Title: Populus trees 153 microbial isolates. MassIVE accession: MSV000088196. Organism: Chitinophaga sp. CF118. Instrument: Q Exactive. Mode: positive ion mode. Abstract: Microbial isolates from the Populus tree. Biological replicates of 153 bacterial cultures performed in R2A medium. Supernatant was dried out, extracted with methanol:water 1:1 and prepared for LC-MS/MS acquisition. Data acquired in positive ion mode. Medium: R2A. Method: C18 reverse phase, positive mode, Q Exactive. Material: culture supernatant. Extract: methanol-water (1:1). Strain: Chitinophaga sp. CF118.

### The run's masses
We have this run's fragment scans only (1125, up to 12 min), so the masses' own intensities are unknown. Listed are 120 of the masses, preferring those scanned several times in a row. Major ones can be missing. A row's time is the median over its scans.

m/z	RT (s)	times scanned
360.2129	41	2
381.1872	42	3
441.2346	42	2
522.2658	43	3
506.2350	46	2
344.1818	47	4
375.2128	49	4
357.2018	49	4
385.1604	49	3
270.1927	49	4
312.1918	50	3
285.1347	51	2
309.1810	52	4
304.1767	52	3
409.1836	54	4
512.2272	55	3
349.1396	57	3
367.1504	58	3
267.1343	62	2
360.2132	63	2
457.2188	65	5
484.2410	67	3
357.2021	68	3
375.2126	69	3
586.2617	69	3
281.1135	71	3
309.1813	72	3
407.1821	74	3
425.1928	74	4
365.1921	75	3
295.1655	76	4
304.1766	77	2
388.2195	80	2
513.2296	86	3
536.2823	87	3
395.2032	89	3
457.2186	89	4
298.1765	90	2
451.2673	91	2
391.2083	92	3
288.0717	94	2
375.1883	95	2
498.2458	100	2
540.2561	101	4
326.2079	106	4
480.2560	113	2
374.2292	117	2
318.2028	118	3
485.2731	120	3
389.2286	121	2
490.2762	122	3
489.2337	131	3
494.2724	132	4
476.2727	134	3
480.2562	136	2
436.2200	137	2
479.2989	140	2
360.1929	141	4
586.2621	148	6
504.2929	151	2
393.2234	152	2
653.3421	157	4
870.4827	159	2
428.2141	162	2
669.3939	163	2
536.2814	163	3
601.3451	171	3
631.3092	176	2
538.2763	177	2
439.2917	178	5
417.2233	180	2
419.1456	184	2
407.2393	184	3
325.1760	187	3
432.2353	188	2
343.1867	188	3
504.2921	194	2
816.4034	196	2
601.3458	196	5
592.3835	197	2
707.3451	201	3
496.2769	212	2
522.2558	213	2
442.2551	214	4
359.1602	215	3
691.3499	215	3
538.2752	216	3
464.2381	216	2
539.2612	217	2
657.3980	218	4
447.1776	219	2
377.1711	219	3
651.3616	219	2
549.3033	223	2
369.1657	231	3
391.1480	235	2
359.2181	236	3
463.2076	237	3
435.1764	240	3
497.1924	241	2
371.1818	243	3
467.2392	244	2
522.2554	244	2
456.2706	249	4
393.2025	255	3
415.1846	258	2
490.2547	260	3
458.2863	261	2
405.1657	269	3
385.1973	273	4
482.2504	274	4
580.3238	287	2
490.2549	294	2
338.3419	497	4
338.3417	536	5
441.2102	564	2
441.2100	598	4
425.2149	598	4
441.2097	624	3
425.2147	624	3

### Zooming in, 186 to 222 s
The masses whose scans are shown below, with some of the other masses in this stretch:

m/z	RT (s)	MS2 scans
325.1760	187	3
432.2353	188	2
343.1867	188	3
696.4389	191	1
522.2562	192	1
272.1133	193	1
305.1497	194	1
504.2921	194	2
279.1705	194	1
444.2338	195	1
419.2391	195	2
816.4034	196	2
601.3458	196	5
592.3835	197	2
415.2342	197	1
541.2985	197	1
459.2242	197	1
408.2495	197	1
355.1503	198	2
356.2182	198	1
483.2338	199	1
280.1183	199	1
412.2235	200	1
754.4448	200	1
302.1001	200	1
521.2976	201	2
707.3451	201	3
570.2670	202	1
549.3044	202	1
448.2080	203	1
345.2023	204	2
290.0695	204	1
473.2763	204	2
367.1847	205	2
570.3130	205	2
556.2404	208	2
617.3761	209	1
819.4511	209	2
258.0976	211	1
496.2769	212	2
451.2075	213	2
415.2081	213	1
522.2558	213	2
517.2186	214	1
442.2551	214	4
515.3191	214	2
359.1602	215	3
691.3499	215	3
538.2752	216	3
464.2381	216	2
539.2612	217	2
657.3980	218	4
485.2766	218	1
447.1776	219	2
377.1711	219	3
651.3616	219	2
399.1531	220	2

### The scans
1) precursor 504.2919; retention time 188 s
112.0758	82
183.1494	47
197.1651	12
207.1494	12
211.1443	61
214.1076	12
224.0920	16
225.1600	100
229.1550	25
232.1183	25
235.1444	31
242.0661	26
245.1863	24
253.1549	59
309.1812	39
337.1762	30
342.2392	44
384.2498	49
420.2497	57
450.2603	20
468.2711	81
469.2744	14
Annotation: C23H42N3O9+; most likely C23H41N3O9 as [M+H]+. No structure assigned.
Peaks:
112.0758 = C6H10NO+
183.1494 = C10H19N2O+
197.1651 = C11H21N2O+
207.1494 = C12H19N2O+
211.1443 = C11H19N2O2+
214.1076 = C10H16NO4+
224.0920 = C11H14NO4+
225.1600 = C12H21N2O2+
229.1550 = C11H21N2O3+
232.1183 = C10H18NO5+
235.1444 = C13H19N2O2+
242.0661 = C10H12NO6+
245.1863 = C12H25N2O3+
253.1549 = C13H21N2O3+
309.1812 = C16H25N2O4+ (loss of C7H17NO5)
342.2392 = C17H32N3O4+ (loss of C6H10O5)
384.2498 = C19H34N3O5+ (loss of C4H8O4)
420.2497 = C22H34N3O5+
450.2603 = C23H36N3O6+ (loss of 3 H2O)
468.2711 = C23H38N3O7+ (loss of 2 H2O)

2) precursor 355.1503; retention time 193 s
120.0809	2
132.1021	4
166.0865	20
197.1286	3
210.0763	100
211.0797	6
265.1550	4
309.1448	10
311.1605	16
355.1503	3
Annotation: C16H23N2O7+; most likely C16H22N2O7 as [M+H]+. No structure assigned.
Peaks:
132.1021 = C6H14NO2+
166.0865 = C9H12NO2+ (loss of C7H11NO5)
210.0763 = C10H12NO4+ (loss of C6H11NO3)
265.1550 = C14H21N2O3+ (loss of C2H2O4)
309.1448 = C15H21N2O5+ (loss of CH2O2)
311.1605 = C15H23N2O5+ (loss of CO2)
355.1503 = C16H23N2O7+ precursor

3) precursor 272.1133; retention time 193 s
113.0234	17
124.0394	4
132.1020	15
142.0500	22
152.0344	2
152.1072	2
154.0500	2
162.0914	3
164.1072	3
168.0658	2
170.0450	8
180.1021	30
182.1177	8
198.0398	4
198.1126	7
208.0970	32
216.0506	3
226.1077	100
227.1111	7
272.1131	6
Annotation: C12H18NO6+; most likely C12H17NO6 as [M+H]+. No structure assigned. Likely class: Carboxylic acids and derivatives.
Peaks:
113.0234 = C5H5O3+ (loss of C7H13NO3)
132.1020 = C6H14NO2+ (loss of C6H4O4)
142.0500 = C6H8NO3+ (loss of C6H10O3)
170.0450 = C7H8NO4+ (loss of C5H10O2)
180.1021 = C10H14NO2+ (loss of C2H4O4)
182.1177 = C10H16NO2+ (loss of C2H2O4)
198.1126 = C10H16NO3+ (loss of C2H2O3)
208.0970 = C11H14NO3+ (loss of CH2O2 + H2O)
226.1077 = C11H16NO4+ (loss of CH2O2)
272.1131 = C12H18NO6+ precursor

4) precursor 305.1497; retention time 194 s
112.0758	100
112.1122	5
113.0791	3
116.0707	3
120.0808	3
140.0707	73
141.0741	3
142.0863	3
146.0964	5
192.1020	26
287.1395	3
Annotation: C16H21N2O4+; most likely C16H20N2O4 as [M+H]+. No structure assigned. Likely class: Carboxylic acids and derivatives.
Peaks:
112.0758 = C6H10NO+ (loss of C10H11NO3)
112.1122 = C7H14N+ (loss of C9H7NO4)
140.0707 = C7H10NO2+ (loss of C9H11NO2)
146.0964 = C10H12N+ (loss of C6H9NO4)
192.1020 = C11H14NO2+ (loss of C5H7NO2)
Ranked candidates for C16H20N2O4 [M+H]+:
CC(=O)N1CCCC1C(=O)NC(Cc1ccccc1)C(=O)O, p=28%
CC(=O)NC(Cc1ccccc1)C(=O)N1CCCC1C(=O)O, p=6%
none of these, p=66%

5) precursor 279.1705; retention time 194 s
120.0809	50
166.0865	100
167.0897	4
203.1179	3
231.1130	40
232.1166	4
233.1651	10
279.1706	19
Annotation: Composition C15H23N2O3+; not identified further. Likely class: Carboxylic acids and derivatives.
Peaks:
166.0865 = C9H12NO2+ (loss of C6H11NO)
231.1130 = C13H15N2O2+
233.1651 = C14H21N2O+ (loss of CH2O2)
279.1706 = C15H23N2O3+ precursor

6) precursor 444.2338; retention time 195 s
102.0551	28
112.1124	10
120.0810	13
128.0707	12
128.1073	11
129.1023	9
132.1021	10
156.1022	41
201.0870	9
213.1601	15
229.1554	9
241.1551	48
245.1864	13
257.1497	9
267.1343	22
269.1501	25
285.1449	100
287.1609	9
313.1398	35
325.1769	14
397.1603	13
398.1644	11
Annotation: C20H34N3O8+; most likely C20H33N3O8 as [M+H]+. No structure assigned.
Peaks:
102.0551 = C4H8NO2+
112.1124 = C7H14N+
128.0707 = C6H10NO2+
128.1073 = C7H14NO+
132.1021 = C6H14NO2+
156.1022 = C8H14NO2+
201.0870 = C8H13N2O4+
213.1601 = C11H21N2O2+
229.1554 = C11H21N2O3+
241.1551 = C12H21N2O3+
245.1864 = C12H25N2O3+ (loss of C8H9NO5)
257.1497 = C12H21N2O4+ (loss of C8H13NO4)
267.1343 = C13H19N2O4+ (loss of C7H15NO4)
269.1501 = C13H21N2O4+ (loss of C7H13NO4)
285.1449 = C13H21N2O5+ (loss of C7H13NO3)
287.1609 = C13H23N2O5+ (loss of C7H11NO3)
313.1398 = C14H21N2O6+ (loss of C6H13NO2)
325.1769 = C16H25N2O5+ (loss of C4H9NO3)

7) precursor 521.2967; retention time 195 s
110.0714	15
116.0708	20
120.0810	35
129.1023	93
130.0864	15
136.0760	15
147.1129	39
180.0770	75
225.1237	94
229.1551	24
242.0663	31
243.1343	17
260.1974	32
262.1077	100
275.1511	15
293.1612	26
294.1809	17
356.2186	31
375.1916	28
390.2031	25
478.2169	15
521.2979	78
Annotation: Best ion formula, uncertain: C26H41N4O7+. A better scan would help confirm this.
Peaks:
110.0714 = C5H8N3+
116.0708 = C5H10NO2+
130.0864 = C6H12NO2+
136.0760 = C8H10NO+
147.1129 = C6H15N2O2+
180.0770 = C8H10N3O2+
225.1237 = C11H17N2O3+
229.1551 = C11H21N2O3+
242.0663 = C10H12NO6+
243.1343 = C11H19N2O4+
260.1974 = C12H26N3O3+
262.1077 = C14H16NO4+
275.1511 = C14H19N4O2+
293.1612 = C14H21N4O3+
294.1809 = C15H24N3O3+
356.2186 = C17H30N3O5+ (loss of C9H11NO2)
375.1916 = C20H27N2O5+ (loss of C6H14N2O2)
390.2031 = C20H28N3O5+ (loss of C6H13NO2)
521.2979 = C26H41N4O7+ precursor

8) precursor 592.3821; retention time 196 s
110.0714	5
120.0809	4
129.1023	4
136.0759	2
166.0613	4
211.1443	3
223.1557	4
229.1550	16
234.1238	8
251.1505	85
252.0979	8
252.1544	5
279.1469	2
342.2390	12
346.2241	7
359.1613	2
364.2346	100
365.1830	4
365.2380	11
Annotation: Tentatively CCC(C)C(NC(=O)C1CCCN1C(=O)C(Cc1cnc[nH]1)NC(=O)C(CC(C)C)NC(=O)C(N)CC(C)C)C(=O)O or a related isomer (C29H49N7O6, [M+H]+). Likely class: Polypeptides.
Peaks:
110.0714 = C5H8N3+
223.1557 = C11H19N4O+
229.1550 = C11H21N2O3+
234.1238 = C12H16N3O2+
251.1505 = C12H19N4O2+
252.0979 = C11H14N3O4+
342.2390 = C17H32N3O4+
364.2346 = C18H30N5O3+
365.1830 = C17H25N4O5+

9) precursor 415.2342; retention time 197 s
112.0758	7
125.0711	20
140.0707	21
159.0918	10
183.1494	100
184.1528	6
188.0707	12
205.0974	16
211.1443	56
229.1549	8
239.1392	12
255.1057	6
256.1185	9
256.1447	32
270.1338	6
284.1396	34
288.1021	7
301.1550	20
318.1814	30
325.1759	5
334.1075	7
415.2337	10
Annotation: Tentatively CC(C)CC(NC(=O)C1CCCN1)C(=O)NC(Cc1c[nH]c2ccccc12)C(=O)O or a related isomer (C22H30N4O4, [M+H]+).
Peaks:
112.0758 = C6H10NO+
125.0711 = C6H9N2O+
140.0707 = C7H10NO2+
159.0918 = C10H11N2+
183.1494 = C10H19N2O+
188.0707 = C11H10NO2+
205.0974 = C11H13N2O2+
211.1443 = C11H19N2O2+
229.1549 = C11H21N2O3+ (loss of C11H10N2O)
239.1392 = C12H19N2O3+ (loss of C10H12N2O)
256.1447 = C15H18N3O+ (loss of C7H13NO3)
284.1396 = C16H18N3O2+ (loss of C6H13NO2)
301.1550 = C17H21N2O3+ (loss of C5H10N2O)
318.1814 = C17H24N3O3+ (loss of C5H7NO)
415.2337 = C22H31N4O4+ precursor

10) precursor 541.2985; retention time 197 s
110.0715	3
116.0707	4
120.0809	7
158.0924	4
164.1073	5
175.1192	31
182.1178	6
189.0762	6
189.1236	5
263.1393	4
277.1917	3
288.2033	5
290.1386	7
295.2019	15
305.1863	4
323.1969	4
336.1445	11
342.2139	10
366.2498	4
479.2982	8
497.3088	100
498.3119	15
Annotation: Neutral losses: CO2 to 497.3088.

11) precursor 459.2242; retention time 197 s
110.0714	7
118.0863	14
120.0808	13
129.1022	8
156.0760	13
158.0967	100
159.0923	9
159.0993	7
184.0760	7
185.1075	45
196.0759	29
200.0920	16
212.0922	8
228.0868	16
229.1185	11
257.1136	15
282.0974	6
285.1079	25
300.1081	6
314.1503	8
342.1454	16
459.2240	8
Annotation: C23H31N4O6+; most likely C23H30N4O6 as [M+H]+. No structure assigned. Likely class: Carboxylic acids and derivatives.
Peaks:
110.0714 = C5H8N3+
118.0863 = C5H12NO2+
156.0760 = C6H10N3O2+
158.0967 = C11H12N+
159.0923 = C10H11N2+
184.0760 = C12H10NO+
185.1075 = C12H13N2+
196.0759 = C13H10NO+
200.0920 = C9H14NO4+
212.0922 = C10H14NO4+
228.0868 = C10H14NO5+
229.1185 = C10H17N2O4+
257.1136 = C11H17N2O5+
282.0974 = C13H16NO6+ (loss of C10H15N3)
285.1079 = C12H17N2O6+ (loss of C11H14N2)
314.1503 = C17H20N3O3+ (loss of C6H11NO3)
342.1454 = C18H20N3O4+ (loss of C5H11NO2)
459.2240 = C23H31N4O6+ precursor

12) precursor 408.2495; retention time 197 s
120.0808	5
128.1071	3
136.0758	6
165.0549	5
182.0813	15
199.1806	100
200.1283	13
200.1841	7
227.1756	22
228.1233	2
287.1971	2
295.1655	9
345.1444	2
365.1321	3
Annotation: Tentatively Ile-Leu-Tyr, CCC(C)C(N)C(=O)NC(CC(C)C)C(=O)NC(Cc1ccc(O)cc1)C(=O)O or a related isomer (C21H33N3O5, [M+H]+). Likely class: Polypeptides.
Peaks:
136.0758 = C8H10NO+
165.0549 = C9H9O3+
182.0813 = C9H12NO3+
199.1806 = C11H23N2O+
200.1283 = C10H18NO3+
227.1756 = C12H23N2O2+ (loss of C9H11NO3)
295.1655 = C15H23N2O4+ (loss of C6H11NO)

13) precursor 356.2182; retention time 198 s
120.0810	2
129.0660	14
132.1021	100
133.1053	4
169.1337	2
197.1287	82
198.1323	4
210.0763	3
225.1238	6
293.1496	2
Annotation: C17H30N3O5+; most likely C17H29N3O5 as [M+H]+. No structure assigned.
Peaks:
129.0660 = C5H9N2O2+
132.1021 = C6H14NO2+
197.1287 = C10H17N2O2+ (loss of C7H13NO3)
225.1238 = C11H17N2O3+ (loss of C6H13NO2)

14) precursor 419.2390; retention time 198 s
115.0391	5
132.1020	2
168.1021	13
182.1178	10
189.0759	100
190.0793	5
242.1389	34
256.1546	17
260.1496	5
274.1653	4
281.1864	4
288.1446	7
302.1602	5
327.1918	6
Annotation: Best ion formula, uncertain: C19H35N2O8+.
Peaks:
115.0391 = C5H7O3+
168.1021 = C9H14NO2+
182.1178 = C10H16NO2+
189.0759 = C8H13O5+
242.1389 = C12H20NO4+ (loss of C7H15NO4)
256.1546 = C13H22NO4+ (loss of C6H13NO4)
260.1496 = C12H22NO5+ (loss of C7H13NO3)
274.1653 = C13H24NO5+ (loss of C6H11NO3)
281.1864 = C15H25N2O3+ (loss of C4H10O5)
288.1446 = C13H22NO6+ (loss of C6H13NO2)
302.1602 = C14H24NO6+ (loss of C5H11NO2)
327.1918 = C16H27N2O5+ (loss of C3H8O3)

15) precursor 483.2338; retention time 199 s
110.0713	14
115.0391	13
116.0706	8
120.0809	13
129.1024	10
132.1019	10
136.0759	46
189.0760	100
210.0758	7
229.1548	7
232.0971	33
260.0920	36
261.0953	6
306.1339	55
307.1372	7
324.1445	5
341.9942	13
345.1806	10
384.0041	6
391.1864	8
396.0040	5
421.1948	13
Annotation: C23H35N2O9+; most likely C23H34N2O9 as [M+H]+. No structure assigned.
Peaks:
115.0391 = C5H7O3+
116.0706 = C5H10NO2+
132.1019 = C6H14NO2+
136.0759 = C8H10NO+
189.0760 = C8H13O5+
210.0758 = C10H12NO4+
229.1548 = C11H21N2O3+
232.0971 = C13H14NO3+
260.0920 = C14H14NO4+
306.1339 = C16H20NO5+ (loss of C7H15NO4)
324.1445 = C16H22NO6+ (loss of C7H13NO3)
345.1806 = C19H25N2O4+ (loss of C4H10O5)
391.1864 = C20H27N2O6+ (loss of C3H8O3)

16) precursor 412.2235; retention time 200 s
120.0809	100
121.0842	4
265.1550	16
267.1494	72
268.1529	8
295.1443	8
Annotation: [M+H]+ of C23H29N3O4; probably Phe-Phe-Val, CC(C)C(NC(=O)C(Cc1ccccc1)NC(=O)C(N)Cc1ccccc1)C(=O)O or a near isomer. Likely class: Carboxylic acids and derivatives.
Peaks:
265.1550 = C14H21N2O3+ (loss of C9H9NO)
267.1494 = C17H19N2O+ (loss of C6H11NO3)
295.1443 = C18H19N2O2+ (loss of C5H11NO2)

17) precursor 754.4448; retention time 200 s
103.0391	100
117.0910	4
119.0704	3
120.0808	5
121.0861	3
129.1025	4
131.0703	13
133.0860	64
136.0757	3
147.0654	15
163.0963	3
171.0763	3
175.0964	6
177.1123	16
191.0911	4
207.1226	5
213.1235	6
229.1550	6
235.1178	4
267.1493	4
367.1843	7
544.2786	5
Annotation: C32H68NO18+; most likely C32H64O18 as [M+NH4]+. No structure assigned.
Peaks:
103.0391 = C4H7O3+
117.0910 = C6H13O2+
131.0703 = C6H11O3+
133.0860 = C6H13O3+
147.0654 = C6H11O4+
175.0964 = C8H15O4+
177.1123 = C8H17O4+
191.0911 = C8H15O5+
207.1226 = C9H19O5+
235.1178 = C10H19O6+

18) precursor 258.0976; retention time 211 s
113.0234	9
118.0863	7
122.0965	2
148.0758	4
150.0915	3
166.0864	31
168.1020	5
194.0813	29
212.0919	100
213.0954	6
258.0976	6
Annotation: C11H16NO6+; most likely C11H15NO6 as [M+H]+. No structure assigned. Likely class: Carboxylic acids and derivatives.
Peaks:
113.0234 = C5H5O3+ (loss of C6H11NO3)
118.0863 = C5H12NO2+ (loss of C6H4O4)
166.0864 = C9H12NO2+ (loss of C2H4O4)
168.1020 = C9H14NO2+ (loss of C2H2O4)
194.0813 = C10H12NO3+ (loss of CH2O2 + H2O)
212.0919 = C10H14NO4+ (loss of CH2O2)
258.0976 = C11H16NO6+ precursor

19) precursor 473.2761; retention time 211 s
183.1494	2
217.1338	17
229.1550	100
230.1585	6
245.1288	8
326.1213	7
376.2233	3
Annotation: C25H37N4O5+; most likely C25H36N4O5 as [M+H]+. No structure assigned. Likely class: Polypeptides.
Peaks:
217.1338 = C13H17N2O+
229.1550 = C11H21N2O3+
245.1288 = C14H17N2O2+
Ranked candidates for C25H36N4O5 [M+H]+:
CCC(C)C(NC(=O)C1CCCN1C(=O)C(Cc1ccccc1)NC(=O)C1CCCN1)C(=O)O (in silico), p=19%
CC(C)CC(NC(=O)C1CCCN1C(=O)C(Cc1ccccc1)NC(=O)C1CCCN1)C(=O)O (in silico), p=3%
none of these, p=78%

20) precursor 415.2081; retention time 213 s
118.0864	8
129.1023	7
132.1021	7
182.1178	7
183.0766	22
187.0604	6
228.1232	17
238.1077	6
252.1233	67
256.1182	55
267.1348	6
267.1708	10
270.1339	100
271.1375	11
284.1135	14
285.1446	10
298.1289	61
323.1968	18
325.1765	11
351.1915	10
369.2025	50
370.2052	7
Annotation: C19H31N2O8+; most likely C19H30N2O8 as [M+H]+. No structure assigned.
Peaks:
118.0864 = C5H12NO2+
132.1021 = C6H14NO2+
182.1178 = C10H16NO2+
183.0766 = C8H11N2O3+
187.0604 = C8H11O5+
228.1232 = C11H18NO4+ (loss of C8H13NO4)
238.1077 = C12H16NO4+ (loss of C7H15NO4)
252.1233 = C13H18NO4+ (loss of C6H13NO4)
256.1182 = C12H18NO5+ (loss of C7H13NO3)
267.1348 = C13H19N2O4+ (loss of C6H12O4)
267.1708 = C14H23N2O3+ (loss of C5H8O5)
270.1339 = C13H20NO5+ (loss of C6H11NO3)
284.1135 = C13H18NO6+ (loss of C6H13NO2)
285.1446 = C13H21N2O5+ (loss of C6H10O3)
298.1289 = C14H20NO6+ (loss of C5H11NO2)
323.1968 = C17H27N2O4+ (loss of C2H4O4)
325.1765 = C16H25N2O5+ (loss of C3H6O3)
351.1915 = C18H27N2O5+ (loss of CH2O2 + H2O)
369.2025 = C18H29N2O6+ (loss of CH2O2)

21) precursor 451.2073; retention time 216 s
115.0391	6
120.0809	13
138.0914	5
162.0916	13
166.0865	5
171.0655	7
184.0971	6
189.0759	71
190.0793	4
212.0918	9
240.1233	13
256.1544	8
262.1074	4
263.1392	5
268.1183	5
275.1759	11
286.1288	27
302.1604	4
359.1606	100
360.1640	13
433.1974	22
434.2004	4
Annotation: C22H31N2O8+; most likely C22H30N2O8 as [M+H]+. No structure assigned. Likely class: Carboxylic acids and derivatives.
Peaks:
115.0391 = C5H7O3+
138.0914 = C8H12NO+
162.0916 = C10H12NO+
166.0865 = C9H12NO2+
171.0655 = C8H11O4+
184.0971 = C9H14NO3+
189.0759 = C8H13O5+
212.0918 = C10H14NO4+
240.1233 = C12H18NO4+
256.1544 = C13H22NO4+ (loss of C9H9NO4)
263.1392 = C14H19N2O3+ (loss of C8H12O5)
268.1183 = C13H18NO5+ (loss of C9H13NO3)
275.1759 = C16H23N2O2+ (loss of C6H8O6)
286.1288 = C13H20NO6+ (loss of C9H11NO2)
359.1606 = C19H23N2O5+ (loss of C3H8O3)
433.1974 = C22H29N2O7+ (loss of H2O)

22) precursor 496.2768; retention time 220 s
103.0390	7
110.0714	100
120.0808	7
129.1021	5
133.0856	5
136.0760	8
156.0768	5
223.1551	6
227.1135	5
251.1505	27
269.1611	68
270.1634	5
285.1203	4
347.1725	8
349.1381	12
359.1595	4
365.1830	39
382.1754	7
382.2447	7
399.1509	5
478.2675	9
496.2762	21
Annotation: C23H38N5O7+; most likely C23H37N5O7 as [M+H]+. No structure assigned.
Peaks:
103.0390 = C4H7O3+
110.0714 = C5H8N3+
133.0856 = C6H13O3+
136.0760 = C8H10NO+
156.0768 = C6H10N3O2+
251.1505 = C12H19N4O2+
269.1611 = C12H21N4O3+
347.1725 = C17H23N4O4+ (loss of C6H15NO3)
349.1381 = C15H19N5O5+•
365.1830 = C17H25N4O5+ (loss of C6H13NO2)
382.1754 = C21H24N3O4+
382.2447 = C18H32N5O4+ (loss of C5H6O3)
478.2675 = C23H36N5O6+ (loss of H2O)
496.2762 = C23H38N5O7+ precursor

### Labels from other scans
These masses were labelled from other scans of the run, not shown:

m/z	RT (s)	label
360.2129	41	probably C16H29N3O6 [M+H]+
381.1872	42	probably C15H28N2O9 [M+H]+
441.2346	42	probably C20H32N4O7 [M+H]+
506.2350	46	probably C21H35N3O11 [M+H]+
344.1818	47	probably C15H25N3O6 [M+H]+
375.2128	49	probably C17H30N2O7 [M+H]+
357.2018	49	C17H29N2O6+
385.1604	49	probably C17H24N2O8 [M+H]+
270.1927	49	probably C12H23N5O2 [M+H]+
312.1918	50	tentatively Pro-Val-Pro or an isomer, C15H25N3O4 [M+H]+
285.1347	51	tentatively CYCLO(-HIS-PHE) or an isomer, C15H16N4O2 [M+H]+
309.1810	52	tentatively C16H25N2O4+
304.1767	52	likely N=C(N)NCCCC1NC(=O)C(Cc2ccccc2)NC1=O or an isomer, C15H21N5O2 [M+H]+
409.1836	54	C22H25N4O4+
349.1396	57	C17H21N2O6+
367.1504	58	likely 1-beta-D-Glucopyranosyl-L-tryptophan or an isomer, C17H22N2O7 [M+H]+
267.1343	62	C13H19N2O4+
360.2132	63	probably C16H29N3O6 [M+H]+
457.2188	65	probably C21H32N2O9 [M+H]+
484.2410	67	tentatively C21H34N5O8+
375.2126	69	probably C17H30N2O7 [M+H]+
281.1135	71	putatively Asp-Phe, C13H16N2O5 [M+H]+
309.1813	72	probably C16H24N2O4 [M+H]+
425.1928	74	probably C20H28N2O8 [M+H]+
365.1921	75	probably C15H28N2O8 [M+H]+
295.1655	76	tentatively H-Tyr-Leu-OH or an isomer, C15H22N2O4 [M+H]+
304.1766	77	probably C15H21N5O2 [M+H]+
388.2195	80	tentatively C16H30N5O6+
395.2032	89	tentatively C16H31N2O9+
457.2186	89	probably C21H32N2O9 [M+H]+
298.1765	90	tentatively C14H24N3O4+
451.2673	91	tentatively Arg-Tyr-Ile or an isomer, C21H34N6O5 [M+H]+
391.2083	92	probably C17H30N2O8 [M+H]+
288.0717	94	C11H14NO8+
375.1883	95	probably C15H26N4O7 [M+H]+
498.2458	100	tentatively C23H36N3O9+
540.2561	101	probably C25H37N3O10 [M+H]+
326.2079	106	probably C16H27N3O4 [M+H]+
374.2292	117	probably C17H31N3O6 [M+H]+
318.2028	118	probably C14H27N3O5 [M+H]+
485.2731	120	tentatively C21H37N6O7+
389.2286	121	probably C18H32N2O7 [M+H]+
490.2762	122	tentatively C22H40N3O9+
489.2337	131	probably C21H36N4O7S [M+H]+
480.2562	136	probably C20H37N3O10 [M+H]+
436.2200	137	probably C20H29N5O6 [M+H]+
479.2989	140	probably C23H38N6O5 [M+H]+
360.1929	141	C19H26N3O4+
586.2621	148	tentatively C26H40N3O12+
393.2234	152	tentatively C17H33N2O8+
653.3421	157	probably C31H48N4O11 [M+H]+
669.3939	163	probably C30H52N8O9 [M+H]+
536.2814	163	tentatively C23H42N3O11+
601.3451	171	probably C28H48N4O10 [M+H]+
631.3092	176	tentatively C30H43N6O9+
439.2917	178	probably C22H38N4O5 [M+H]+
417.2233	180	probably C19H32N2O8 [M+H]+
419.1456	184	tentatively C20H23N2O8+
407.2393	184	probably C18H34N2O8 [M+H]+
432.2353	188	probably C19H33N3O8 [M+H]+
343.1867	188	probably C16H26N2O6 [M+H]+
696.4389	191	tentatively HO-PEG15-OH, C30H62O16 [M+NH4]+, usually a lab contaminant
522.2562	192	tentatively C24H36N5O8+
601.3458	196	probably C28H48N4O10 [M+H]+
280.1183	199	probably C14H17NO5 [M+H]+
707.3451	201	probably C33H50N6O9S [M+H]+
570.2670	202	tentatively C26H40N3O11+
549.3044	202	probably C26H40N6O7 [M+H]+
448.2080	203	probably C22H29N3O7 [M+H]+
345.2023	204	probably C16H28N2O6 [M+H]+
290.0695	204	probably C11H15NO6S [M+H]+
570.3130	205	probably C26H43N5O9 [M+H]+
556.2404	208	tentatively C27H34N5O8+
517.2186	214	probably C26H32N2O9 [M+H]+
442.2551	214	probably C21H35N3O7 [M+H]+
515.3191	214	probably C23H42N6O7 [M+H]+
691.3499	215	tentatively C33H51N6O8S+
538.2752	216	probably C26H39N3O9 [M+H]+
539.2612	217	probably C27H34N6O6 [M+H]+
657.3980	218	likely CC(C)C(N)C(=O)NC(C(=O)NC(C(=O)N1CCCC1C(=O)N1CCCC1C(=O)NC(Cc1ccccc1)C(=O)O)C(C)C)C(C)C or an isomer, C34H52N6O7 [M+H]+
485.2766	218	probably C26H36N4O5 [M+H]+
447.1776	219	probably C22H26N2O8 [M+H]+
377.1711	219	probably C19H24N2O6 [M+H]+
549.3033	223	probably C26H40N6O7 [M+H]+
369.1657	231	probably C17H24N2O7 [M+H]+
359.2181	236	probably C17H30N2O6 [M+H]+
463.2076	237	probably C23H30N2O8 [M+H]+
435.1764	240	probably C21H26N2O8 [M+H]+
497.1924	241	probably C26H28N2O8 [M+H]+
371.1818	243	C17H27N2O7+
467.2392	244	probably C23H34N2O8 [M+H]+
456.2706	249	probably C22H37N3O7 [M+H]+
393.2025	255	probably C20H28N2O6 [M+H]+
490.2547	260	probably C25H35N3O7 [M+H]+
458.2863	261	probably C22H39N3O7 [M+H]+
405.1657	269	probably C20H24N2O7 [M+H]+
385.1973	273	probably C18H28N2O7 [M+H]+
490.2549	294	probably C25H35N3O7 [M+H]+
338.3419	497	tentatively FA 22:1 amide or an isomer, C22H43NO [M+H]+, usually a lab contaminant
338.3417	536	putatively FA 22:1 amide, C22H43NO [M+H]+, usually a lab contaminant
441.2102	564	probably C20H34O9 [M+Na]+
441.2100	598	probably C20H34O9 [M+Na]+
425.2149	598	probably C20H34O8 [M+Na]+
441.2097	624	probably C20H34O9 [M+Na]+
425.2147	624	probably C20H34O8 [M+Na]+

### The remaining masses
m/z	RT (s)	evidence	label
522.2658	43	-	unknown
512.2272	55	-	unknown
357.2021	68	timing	probably [M+H-H2O]+ of the molecule that gives 375.2126 (C17H30N2O7)
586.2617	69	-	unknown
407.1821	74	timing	probably [M+H-H2O]+ of the molecule that gives 425.1928 (C20H28N2O8)
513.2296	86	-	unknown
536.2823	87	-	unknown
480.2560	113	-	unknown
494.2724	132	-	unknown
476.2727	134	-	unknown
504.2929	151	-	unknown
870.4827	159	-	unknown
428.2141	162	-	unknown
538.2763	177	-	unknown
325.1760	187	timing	probably [M+H-H2O]+ of the molecule that gives 343.1867 (C16H26N2O6)
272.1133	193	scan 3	probably C12H17NO6 [M+H]+
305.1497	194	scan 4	probably C16H20N2O4 [M+H]+
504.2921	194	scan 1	probably C23H41N3O9 [M+H]+
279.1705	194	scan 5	C15H23N2O3+
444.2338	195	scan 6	probably C20H33N3O8 [M+H]+
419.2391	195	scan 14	tentatively C19H35N2O8+
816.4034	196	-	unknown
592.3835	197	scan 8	tentatively CCC(C)C(NC(=O)C1CCCN1C(=O)C(Cc1cnc[nH]1)NC(=O)C(CC(C)C)NC(=O)C(N)CC(C)C)C(=O)O or an isomer, C29H49N7O6 [M+H]+
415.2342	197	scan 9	tentatively CC(C)CC(NC(=O)C1CCCN1)C(=O)NC(Cc1c[nH]c2ccccc12)C(=O)O or an isomer, C22H30N4O4 [M+H]+
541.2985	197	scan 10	unknown
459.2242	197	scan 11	probably C23H30N4O6 [M+H]+
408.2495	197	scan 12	tentatively Ile-Leu-Tyr or an isomer, C21H33N3O5 [M+H]+
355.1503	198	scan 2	probably C16H22N2O7 [M+H]+
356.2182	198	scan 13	probably C17H29N3O5 [M+H]+
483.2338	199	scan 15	probably C23H34N2O9 [M+H]+
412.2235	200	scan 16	likely Phe-Phe-Val or an isomer, C23H29N3O4 [M+H]+
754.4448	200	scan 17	probably C32H64O18 [M+NH4]+
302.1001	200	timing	probably [M+Na]+ of the molecule that gives 280.1183 (C14H17NO5)
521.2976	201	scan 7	tentatively C26H41N4O7+
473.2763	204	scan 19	probably C25H36N4O5 [M+H]+
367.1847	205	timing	probably [M+Na]+ of the molecule that gives 345.2023 (C16H28N2O6)
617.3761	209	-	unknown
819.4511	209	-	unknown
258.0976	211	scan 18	probably C11H15NO6 [M+H]+
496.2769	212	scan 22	probably C23H37N5O7 [M+H]+
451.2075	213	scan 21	probably C22H30N2O8 [M+H]+
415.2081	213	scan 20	probably C19H30N2O8 [M+H]+
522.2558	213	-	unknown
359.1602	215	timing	probably [M+H-H2O]+ of the molecule that gives 377.1711 (C19H24N2O6)
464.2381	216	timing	probably [M+Na]+ of the molecule that gives 442.2551 (C21H35N3O7)
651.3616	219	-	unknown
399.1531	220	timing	probably [M+Na]+ of the molecule that gives 377.1711 (C19H24N2O6)
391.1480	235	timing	probably [M+Na]+ of the molecule that gives 369.1657 (C17H24N2O7)
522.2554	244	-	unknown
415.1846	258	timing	probably [M+Na]+ of the molecule that gives 393.2025 (C20H28N2O6)
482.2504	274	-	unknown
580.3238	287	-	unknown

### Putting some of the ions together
- At 69 s, 2 masses probably come from one molecule, C17H30N2O7: 375.2126 [M+H]+ and 357.2021 [M+H-H2O]+.
- At 74 s, 2 masses probably come from one molecule, C20H28N2O8: 425.1928 [M+H]+ and 407.1821 [M+H-H2O]+.
- At 188 s, 2 masses probably come from one molecule, C16H26N2O6: 343.1867 [M+H]+ and 325.1760 [M+H-H2O]+.
- At 199 s, 2 masses probably come from one molecule, C14H17NO5: 280.1183 [M+H]+ and 302.1001 [M+Na]+.
- At 204 s, 2 masses probably come from one molecule, C16H28N2O6: 345.2023 [M+H]+ and 367.1847 [M+Na]+.
- At 214 s, 2 masses probably come from one molecule, C21H35N3O7: 442.2551 [M+H]+ and 464.2381 [M+Na]+.
- At 219 s, 3 masses probably come from one molecule, C19H24N2O6: 377.1711 [M+H]+, 399.1531 [M+Na]+ and 359.1602 [M+H-H2O]+.
- At 231 s, 2 masses probably come from one molecule, C17H24N2O7: 369.1657 [M+H]+ and 391.1480 [M+Na]+.
- At 255 s, 2 masses probably come from one molecule, C20H28N2O6: 393.2025 [M+H]+ and 415.1846 [M+Na]+.